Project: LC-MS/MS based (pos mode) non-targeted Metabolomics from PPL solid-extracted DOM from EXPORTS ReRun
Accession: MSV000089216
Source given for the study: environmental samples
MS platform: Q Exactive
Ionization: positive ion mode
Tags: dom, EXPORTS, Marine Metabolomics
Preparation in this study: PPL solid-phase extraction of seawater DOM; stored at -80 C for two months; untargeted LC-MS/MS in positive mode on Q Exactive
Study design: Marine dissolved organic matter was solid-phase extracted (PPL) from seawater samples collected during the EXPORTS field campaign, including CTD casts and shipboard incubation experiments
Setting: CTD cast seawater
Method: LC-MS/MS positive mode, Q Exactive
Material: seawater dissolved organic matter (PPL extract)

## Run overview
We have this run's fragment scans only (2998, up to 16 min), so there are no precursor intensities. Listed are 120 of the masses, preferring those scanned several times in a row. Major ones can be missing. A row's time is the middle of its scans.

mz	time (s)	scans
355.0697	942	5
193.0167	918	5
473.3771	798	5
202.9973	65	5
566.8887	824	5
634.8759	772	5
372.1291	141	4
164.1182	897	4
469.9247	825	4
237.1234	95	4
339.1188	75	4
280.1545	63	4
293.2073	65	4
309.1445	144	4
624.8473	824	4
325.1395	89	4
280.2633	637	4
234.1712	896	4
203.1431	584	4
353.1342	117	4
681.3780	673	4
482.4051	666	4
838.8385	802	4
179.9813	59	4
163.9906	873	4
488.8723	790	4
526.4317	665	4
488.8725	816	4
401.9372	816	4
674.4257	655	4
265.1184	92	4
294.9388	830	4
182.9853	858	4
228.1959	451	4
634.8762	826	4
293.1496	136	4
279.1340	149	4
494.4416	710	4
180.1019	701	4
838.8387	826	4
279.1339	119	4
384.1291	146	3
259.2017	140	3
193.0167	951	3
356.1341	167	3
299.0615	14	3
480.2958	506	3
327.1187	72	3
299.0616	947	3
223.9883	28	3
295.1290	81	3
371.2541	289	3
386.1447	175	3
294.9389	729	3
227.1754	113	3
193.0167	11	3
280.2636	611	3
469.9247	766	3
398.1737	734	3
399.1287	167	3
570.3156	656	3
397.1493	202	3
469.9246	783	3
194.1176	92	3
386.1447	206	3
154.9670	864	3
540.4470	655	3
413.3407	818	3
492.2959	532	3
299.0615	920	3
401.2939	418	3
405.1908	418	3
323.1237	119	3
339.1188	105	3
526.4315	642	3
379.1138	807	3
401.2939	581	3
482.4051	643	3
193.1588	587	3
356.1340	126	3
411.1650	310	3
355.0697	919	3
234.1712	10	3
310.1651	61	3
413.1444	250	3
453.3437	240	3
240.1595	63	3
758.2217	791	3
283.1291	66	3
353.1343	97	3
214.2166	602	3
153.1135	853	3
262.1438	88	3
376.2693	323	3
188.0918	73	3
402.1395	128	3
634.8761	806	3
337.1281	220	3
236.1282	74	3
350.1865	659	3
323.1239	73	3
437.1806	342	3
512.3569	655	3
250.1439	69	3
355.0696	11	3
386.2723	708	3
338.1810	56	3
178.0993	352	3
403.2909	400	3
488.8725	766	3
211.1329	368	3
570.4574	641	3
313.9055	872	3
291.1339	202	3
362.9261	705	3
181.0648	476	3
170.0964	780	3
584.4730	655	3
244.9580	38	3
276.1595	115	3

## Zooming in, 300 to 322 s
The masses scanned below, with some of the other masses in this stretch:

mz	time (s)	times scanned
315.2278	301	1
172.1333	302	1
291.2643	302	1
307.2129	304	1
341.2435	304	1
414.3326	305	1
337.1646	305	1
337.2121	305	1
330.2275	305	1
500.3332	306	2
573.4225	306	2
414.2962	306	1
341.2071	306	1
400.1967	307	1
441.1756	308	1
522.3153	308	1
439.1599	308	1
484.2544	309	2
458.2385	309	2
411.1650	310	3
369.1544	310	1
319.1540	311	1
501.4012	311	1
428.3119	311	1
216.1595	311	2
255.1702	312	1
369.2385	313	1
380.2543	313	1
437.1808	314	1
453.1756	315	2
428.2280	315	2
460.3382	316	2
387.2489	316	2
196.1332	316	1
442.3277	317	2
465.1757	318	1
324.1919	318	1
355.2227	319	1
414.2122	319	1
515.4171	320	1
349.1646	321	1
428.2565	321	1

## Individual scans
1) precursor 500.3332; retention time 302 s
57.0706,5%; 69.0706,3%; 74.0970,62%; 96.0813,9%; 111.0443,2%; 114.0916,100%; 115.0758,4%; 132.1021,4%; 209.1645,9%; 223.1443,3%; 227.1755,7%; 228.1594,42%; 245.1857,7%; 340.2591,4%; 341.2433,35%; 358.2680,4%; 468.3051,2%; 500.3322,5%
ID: C25H46N3O7+; most likely C25H45N3O7 as [M+H]+. No structure assigned. Estimated probability 0.98.
Fragment ions: 57.0706 = C4H9+ | 74.0970 = C4H12N+ | 96.0813 = C6H10N+ | 114.0916 = C6H12NO+ | 132.1021 = C6H14NO2+ | 209.1645 = C12H21N2O+ | 227.1755 = C12H23N2O2+ | 228.1594 = C12H22NO3+ | 500.3322 = precursor
Ranked candidates for C25H45N3O7 [M+H]+: COC(=O)CCCCC(=O)NCCCCCC(=O)NCCCCCC(=O)NCCCCCC(=O)O (in silico), p=0.13 | not listed, p=0.87

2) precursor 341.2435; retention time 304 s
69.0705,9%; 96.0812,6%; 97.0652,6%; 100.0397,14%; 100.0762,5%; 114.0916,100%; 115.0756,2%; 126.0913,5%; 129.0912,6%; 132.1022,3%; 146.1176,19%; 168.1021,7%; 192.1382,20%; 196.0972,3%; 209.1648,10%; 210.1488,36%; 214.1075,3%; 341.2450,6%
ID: Ion formula C18H33N2O4+; adduct and structure open. Estimated probability 0.99.
Fragment ions: 69.0705 = C5H9+ | 96.0812 = C6H10N+ | 97.0652 = C6H9O+ | 100.0397 = C4H6NO2+ | 100.0762 = C5H10NO+ | 114.0916 = C6H12NO+ | 126.0913 = C7H12NO+ | 129.0912 = C7H13O2+ | 146.1176 = C7H16NO2+ | 168.1021 = C9H14NO2+ | 192.1382 = C12H18NO+ | 209.1648 = C12H21N2O+ | 210.1488 = C12H20NO2+ | 341.2450 = precursor

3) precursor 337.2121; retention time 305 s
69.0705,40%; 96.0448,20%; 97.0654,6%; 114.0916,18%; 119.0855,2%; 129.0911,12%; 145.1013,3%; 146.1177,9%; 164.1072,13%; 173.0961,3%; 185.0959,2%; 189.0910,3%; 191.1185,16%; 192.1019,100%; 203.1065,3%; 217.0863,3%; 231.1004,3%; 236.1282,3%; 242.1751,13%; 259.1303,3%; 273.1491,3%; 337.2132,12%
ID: C18H29N2O4+; most likely C18H28N2O4 as [M+H]+. No structure assigned. Estimated probability 0.92.
Fragment ions: 69.0705 = C5H9+ | 96.0448 = C5H6NO+ | 97.0654 = C6H9O+ | 114.0916 = C6H12NO+ | 129.0911 = C7H13O2+ | 146.1177 = C7H16NO2+ | 164.1072 = C10H14NO+ | 191.1185 = C11H15N2O+ | 192.1019 = C11H14NO2+ | 242.1751 = C13H24NO3+ (loss of C5H5NO) | 337.2132 = precursor

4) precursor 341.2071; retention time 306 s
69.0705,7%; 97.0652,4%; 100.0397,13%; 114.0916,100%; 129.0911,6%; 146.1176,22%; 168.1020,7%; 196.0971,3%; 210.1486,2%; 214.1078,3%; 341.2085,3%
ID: Ion formula C17H29N2O5+; adduct and structure open. Estimated probability 0.96.
Fragment ions: 69.0705 = C5H9+ | 97.0652 = C6H9O+ | 100.0397 = C4H6NO2+ | 114.0916 = C6H12NO+ | 129.0911 = C7H13O2+ | 146.1176 = C7H16NO2+ | 168.1020 = C9H14NO2+ | 341.2085 = precursor

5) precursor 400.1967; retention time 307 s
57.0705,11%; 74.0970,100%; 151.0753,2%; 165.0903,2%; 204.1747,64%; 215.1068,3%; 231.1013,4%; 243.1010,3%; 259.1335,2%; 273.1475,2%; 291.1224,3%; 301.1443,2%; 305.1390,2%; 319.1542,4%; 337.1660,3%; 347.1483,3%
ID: Tentative composition C19H30NO8+. Estimated probability 0.76.
Fragment ions: 57.0705 = C4H9+ | 204.1747 = C14H22N+

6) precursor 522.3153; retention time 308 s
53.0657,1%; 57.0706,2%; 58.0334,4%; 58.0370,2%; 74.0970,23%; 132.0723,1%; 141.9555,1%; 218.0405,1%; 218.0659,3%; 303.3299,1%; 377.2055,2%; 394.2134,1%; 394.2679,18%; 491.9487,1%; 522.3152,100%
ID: Elutes with scan 1, and the two masses fit one molecule, C25H45N3O7, as [M+H]+ there and [M+Na]+ here. So this ion is probably C25H45N3NaO7+.
Fragment ions: 57.0706 = C4H9+ | 74.0970 = C4H12N+ | 218.0659 = C8H12NO6+ | 377.2055 = C18H30N2NaO5+ | 394.2679 = C19H37N3NaO4+ | 522.3152 = precursor

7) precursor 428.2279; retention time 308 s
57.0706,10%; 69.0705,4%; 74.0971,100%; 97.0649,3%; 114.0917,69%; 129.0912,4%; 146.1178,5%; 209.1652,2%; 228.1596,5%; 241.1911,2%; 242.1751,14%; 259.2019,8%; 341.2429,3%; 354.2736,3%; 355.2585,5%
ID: Tentative composition C21H34NO8+. Estimated probability 0.54.
Fragment ions: 57.0706 = C4H9+ | 74.0971 = C4H12N+ | 114.0917 = C6H12NO+ | 129.0912 = C7H13O2+ | 146.1178 = C7H16NO2+ | 228.1596 = C12H22NO3+ | 242.1751 = C13H24NO3+

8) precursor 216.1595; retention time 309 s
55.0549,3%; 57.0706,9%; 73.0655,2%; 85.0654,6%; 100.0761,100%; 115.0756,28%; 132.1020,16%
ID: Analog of Val-C5:0 (CCCCC(=O)NC(C(=O)O)C(C)C); mass difference +14.0157, +CH2. So [M+H]+ of C11H21NO3. Likely change: one more CH2 (methylated form or homolog).
Fragment ions: 57.0706 = C4H9+ | 73.0655 = C4H9O+ | 85.0654 = C5H9O+ | 100.0761 = C5H10NO+ | 115.0756 = C6H11O2+ | 132.1020 = C6H14NO2+ (loss of C5H8O)

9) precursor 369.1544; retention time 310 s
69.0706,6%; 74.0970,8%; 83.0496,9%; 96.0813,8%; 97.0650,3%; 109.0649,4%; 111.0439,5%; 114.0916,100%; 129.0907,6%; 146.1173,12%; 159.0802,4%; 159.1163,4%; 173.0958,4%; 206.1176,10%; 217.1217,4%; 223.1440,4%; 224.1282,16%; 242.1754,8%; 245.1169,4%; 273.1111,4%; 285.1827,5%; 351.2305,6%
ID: Ion formula C18H25O8+; adduct and structure open. This scan alone may not settle the call. Much of the strong signal is not assigned to this ion.

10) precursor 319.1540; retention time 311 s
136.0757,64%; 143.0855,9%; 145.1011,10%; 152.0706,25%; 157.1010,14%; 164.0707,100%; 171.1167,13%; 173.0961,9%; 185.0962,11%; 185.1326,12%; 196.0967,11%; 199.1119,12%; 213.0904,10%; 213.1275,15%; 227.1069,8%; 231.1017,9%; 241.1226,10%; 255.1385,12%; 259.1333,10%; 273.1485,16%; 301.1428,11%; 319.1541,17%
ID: C18H23O5+; most likely C18H22O5 as [M+H]+. No structure assigned. Much of the strong signal is not assigned to this ion.

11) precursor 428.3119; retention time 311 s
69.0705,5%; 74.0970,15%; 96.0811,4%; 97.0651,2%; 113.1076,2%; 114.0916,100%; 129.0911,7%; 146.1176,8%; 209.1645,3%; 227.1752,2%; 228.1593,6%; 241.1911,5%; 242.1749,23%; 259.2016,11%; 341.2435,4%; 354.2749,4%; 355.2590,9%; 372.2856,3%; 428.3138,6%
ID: C22H42N3O5+; most likely C22H41N3O5 as [M+H]+. No structure assigned. Estimated probability 0.97.
Fragment ions: 69.0705 = C5H9+ | 74.0970 = C4H12N+ | 114.0916 = C6H12NO+ | 129.0911 = C7H13O2+ | 146.1176 = C7H16NO2+ | 228.1593 = C12H22NO3+ | 241.1911 = C13H25N2O2+ | 242.1749 = C13H24NO3+ | 259.2016 = C13H27N2O3+ | 428.3138 = precursor
Ranked candidates for C22H41N3O5 [M+H]+: CCC(=O)NCCCCCC(=O)NCCCCCC(=O)NCCCCCC(=O)OC (in silico), p=0.17 | not listed, p=0.83

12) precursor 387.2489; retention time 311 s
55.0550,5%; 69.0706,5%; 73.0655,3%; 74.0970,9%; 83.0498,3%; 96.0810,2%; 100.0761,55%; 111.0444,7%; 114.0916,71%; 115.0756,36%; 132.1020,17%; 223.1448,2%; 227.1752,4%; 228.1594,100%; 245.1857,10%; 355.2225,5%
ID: C19H35N2O6+; most likely C19H34N2O6 as [M+H]+. No structure assigned. Estimated probability 0.99.
Fragment ions: 55.0550 = C4H7+ | 69.0706 = C5H9+ | 74.0970 = C4H12N+ | 100.0761 = C5H10NO+ | 111.0444 = C6H7O2+ | 114.0916 = C6H12NO+ | 115.0756 = C6H11O2+ | 132.1020 = C6H14NO2+ | 227.1752 = C12H23N2O2+ | 228.1594 = C12H22NO3+

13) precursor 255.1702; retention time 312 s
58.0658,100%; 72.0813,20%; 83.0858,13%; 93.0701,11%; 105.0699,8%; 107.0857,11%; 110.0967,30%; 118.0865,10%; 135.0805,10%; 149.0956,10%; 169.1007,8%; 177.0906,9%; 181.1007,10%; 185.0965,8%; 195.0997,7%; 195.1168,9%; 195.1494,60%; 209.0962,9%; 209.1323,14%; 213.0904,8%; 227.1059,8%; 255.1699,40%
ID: Ion formula C13H23N2O3+; adduct and structure open. Estimated probability 0.99. Likely class: Carboxylic acids and derivatives. May be an in-source fragment.
Fragment ions: 58.0658 = C3H8N+ | 72.0813 = C4H10N+ | 83.0858 = C6H11+ | 93.0701 = C7H9+ | 105.0699 = C8H9+ | 107.0857 = C8H11+ | 110.0967 = C7H12N+ | 118.0865 = C5H12NO2+ | 135.0805 = C9H11O+ | 177.0906 = C11H13O2+ | 195.1494 = C11H19N2O+ (loss of C2H4O2) | 255.1699 = precursor

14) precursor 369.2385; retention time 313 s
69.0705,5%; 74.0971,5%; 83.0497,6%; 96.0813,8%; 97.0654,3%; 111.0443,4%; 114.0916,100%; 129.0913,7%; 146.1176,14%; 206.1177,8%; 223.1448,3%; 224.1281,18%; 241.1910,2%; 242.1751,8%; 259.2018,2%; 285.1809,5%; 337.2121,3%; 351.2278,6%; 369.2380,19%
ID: Ion formula C19H33N2O5+; adduct and structure open. Estimated probability 1.00. Likely class: Fatty Acyls.
Fragment ions: 69.0705 = C5H9+ | 74.0971 = C4H12N+ | 83.0497 = C5H7O+ | 96.0813 = C6H10N+ | 111.0443 = C6H7O2+ | 114.0916 = C6H12NO+ | 129.0913 = C7H13O2+ | 146.1176 = C7H16NO2+ | 206.1177 = C12H16NO2+ | 224.1281 = C12H18NO3+ | 242.1751 = C13H24NO3+ | 285.1809 = C14H25N2O4+ (loss of C5H8O) | 369.2380 = precursor

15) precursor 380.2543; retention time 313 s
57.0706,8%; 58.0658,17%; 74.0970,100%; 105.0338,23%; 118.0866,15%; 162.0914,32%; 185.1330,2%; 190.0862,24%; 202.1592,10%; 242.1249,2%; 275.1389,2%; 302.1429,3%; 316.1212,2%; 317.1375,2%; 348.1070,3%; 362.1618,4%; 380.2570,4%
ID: Tentative composition C20H34N3O4+. This ion alone may not settle the call. Estimated probability 0.56.
Fragment ions: 57.0706 = C4H9+ | 58.0658 = C3H8N+ | 74.0970 = C4H12N+ | 105.0338 = C7H5O+ | 118.0866 = C5H12NO2+ | 162.0914 = C10H12NO+ | 190.0862 = C11H12NO2+ | 202.1592 = C14H20N+ | 380.2570 = precursor

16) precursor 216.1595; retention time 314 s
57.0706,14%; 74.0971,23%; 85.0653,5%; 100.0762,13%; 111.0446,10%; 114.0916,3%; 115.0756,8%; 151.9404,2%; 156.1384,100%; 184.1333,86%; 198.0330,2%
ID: Ion formula C11H22NO3+; adduct and structure open. Estimated probability 1.00. Likely class: Fatty Acyls.
Fragment ions: 57.0706 = C4H9+ | 74.0971 = C4H12N+ | 85.0653 = C5H9O+ | 100.0762 = C5H10NO+ | 111.0446 = C6H7O2+ | 115.0756 = C6H11O2+ | 156.1384 = C9H18NO+ (loss of C2H4O2) | 184.1333 = C10H18NO2+ (loss of CH4O)

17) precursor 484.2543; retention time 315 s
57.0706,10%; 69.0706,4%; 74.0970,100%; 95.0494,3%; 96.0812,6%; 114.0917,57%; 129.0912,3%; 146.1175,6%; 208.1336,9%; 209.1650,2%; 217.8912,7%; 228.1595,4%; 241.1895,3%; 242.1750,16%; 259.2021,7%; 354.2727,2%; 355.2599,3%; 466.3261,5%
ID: By mass alone: 114.0917 C6H12NO+, 96.0812 C6H10N+, 74.0970 C4H12N+.

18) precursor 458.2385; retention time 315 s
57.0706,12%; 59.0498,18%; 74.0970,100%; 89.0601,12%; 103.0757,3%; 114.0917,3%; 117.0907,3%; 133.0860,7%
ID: Tentative composition C22H36NO9+. This ion alone may not settle the call. Estimated probability 0.75.
Fragment ions: 57.0706 = C4H9+ | 59.0498 = C3H7O+ | 74.0970 = C4H12N+ | 89.0601 = C4H9O2+ | 133.0860 = C6H13O3+

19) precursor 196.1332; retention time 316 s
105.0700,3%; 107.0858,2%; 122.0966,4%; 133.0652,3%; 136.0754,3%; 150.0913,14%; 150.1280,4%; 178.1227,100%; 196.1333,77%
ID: Ion formula C11H18NO2+; adduct and structure open. Estimated probability 1.00.
Fragment ions: 122.0966 = C8H12N+ (loss of C3H6O2) | 150.0913 = C9H12NO+ (loss of C2H6O) | 150.1280 = C10H16N+ (loss of CH2O2) | 178.1227 = C11H16NO+ (loss of H2O) | 196.1333 = precursor

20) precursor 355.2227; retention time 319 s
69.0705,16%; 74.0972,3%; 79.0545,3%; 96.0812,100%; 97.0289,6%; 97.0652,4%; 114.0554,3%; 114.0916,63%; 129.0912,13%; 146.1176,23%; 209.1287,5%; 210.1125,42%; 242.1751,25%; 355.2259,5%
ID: Ion formula C18H31N2O5+; adduct and structure open. May be an in-source fragment. Estimated probability 0.96.
Fragment ions: 69.0705 = C5H9+ | 96.0812 = C6H10N+ | 97.0289 = C5H5O2+ | 97.0652 = C6H9O+ | 114.0916 = C6H12NO+ | 129.0912 = C7H13O2+ | 146.1176 = C7H16NO2+ | 209.1287 = C11H17N2O2+ | 210.1125 = C11H16NO3+ | 242.1751 = C13H24NO3+ | 355.2259 = precursor

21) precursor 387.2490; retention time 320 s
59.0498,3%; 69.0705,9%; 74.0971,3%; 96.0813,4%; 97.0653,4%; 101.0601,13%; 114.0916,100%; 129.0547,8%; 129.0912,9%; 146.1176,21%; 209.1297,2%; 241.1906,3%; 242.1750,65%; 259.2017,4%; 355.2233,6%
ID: C19H35N2O6+; most likely C19H34N2O6 as [M+H]+. No structure assigned. Estimated probability 0.99.
Fragment ions: 69.0705 = C5H9+ | 101.0601 = C5H9O2+ | 114.0916 = C6H12NO+ | 129.0547 = C6H9O3+ | 129.0912 = C7H13O2+ | 146.1176 = C7H16NO2+ | 242.1750 = C13H24NO3+ | 259.2017 = C13H27N2O3+ | 355.2233 = C18H31N2O5+ (loss of CH4O)
Ranked candidates for C19H34N2O6 [M+H]+: COC(=O)CCCCCNC(=O)CCCCCNC(=O)CCCCC(=O)O (in silico), p=0.16 | not listed, p=0.84

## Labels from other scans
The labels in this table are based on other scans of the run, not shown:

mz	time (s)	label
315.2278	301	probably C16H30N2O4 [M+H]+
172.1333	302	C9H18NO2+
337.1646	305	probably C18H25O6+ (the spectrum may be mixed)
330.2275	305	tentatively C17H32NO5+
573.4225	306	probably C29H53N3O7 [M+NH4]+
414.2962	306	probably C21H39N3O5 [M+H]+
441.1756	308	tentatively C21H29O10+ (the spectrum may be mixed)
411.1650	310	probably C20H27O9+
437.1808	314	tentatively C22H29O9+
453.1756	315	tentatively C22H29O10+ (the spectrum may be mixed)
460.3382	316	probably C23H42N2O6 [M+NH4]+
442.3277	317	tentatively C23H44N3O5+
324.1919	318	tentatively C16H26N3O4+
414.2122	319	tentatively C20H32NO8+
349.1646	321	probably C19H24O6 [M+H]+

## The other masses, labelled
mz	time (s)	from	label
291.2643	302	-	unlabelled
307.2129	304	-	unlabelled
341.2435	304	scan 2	C18H33N2O4+
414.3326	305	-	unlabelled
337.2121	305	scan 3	probably C18H28N2O4 [M+H]+
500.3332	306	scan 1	probably C25H45N3O7 [M+H]+
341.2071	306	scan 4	C17H29N2O5+
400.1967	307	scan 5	tentatively C19H30NO8+
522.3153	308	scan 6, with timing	probably [M+Na]+ of the molecule that gives 500.3332 (C25H45N3O7)
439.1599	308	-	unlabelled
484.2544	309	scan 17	unlabelled
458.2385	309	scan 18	tentatively C22H36NO9+
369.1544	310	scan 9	probably C18H25O8+ (the spectrum may be mixed)
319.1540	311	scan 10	probably C18H22O5 [M+H]+ (the spectrum may be mixed)
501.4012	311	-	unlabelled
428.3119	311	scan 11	probably C22H41N3O5 [M+H]+
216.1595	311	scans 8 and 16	probably C11H21NO3 [M+H]+
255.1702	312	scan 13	C13H23N2O3+
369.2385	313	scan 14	C19H33N2O5+
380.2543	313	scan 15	tentatively C20H34N3O4+
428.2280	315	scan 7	tentatively C21H34NO8+
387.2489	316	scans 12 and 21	probably C19H34N2O6 [M+H]+
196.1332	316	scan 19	C11H18NO2+
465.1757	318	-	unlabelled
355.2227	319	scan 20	C18H31N2O5+
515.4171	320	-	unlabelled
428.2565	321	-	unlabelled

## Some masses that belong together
- At 306 s, 2 masses probably come from one molecule, C25H45N3O7: 500.3332 [M+H]+ and 522.3153 [M+Na]+.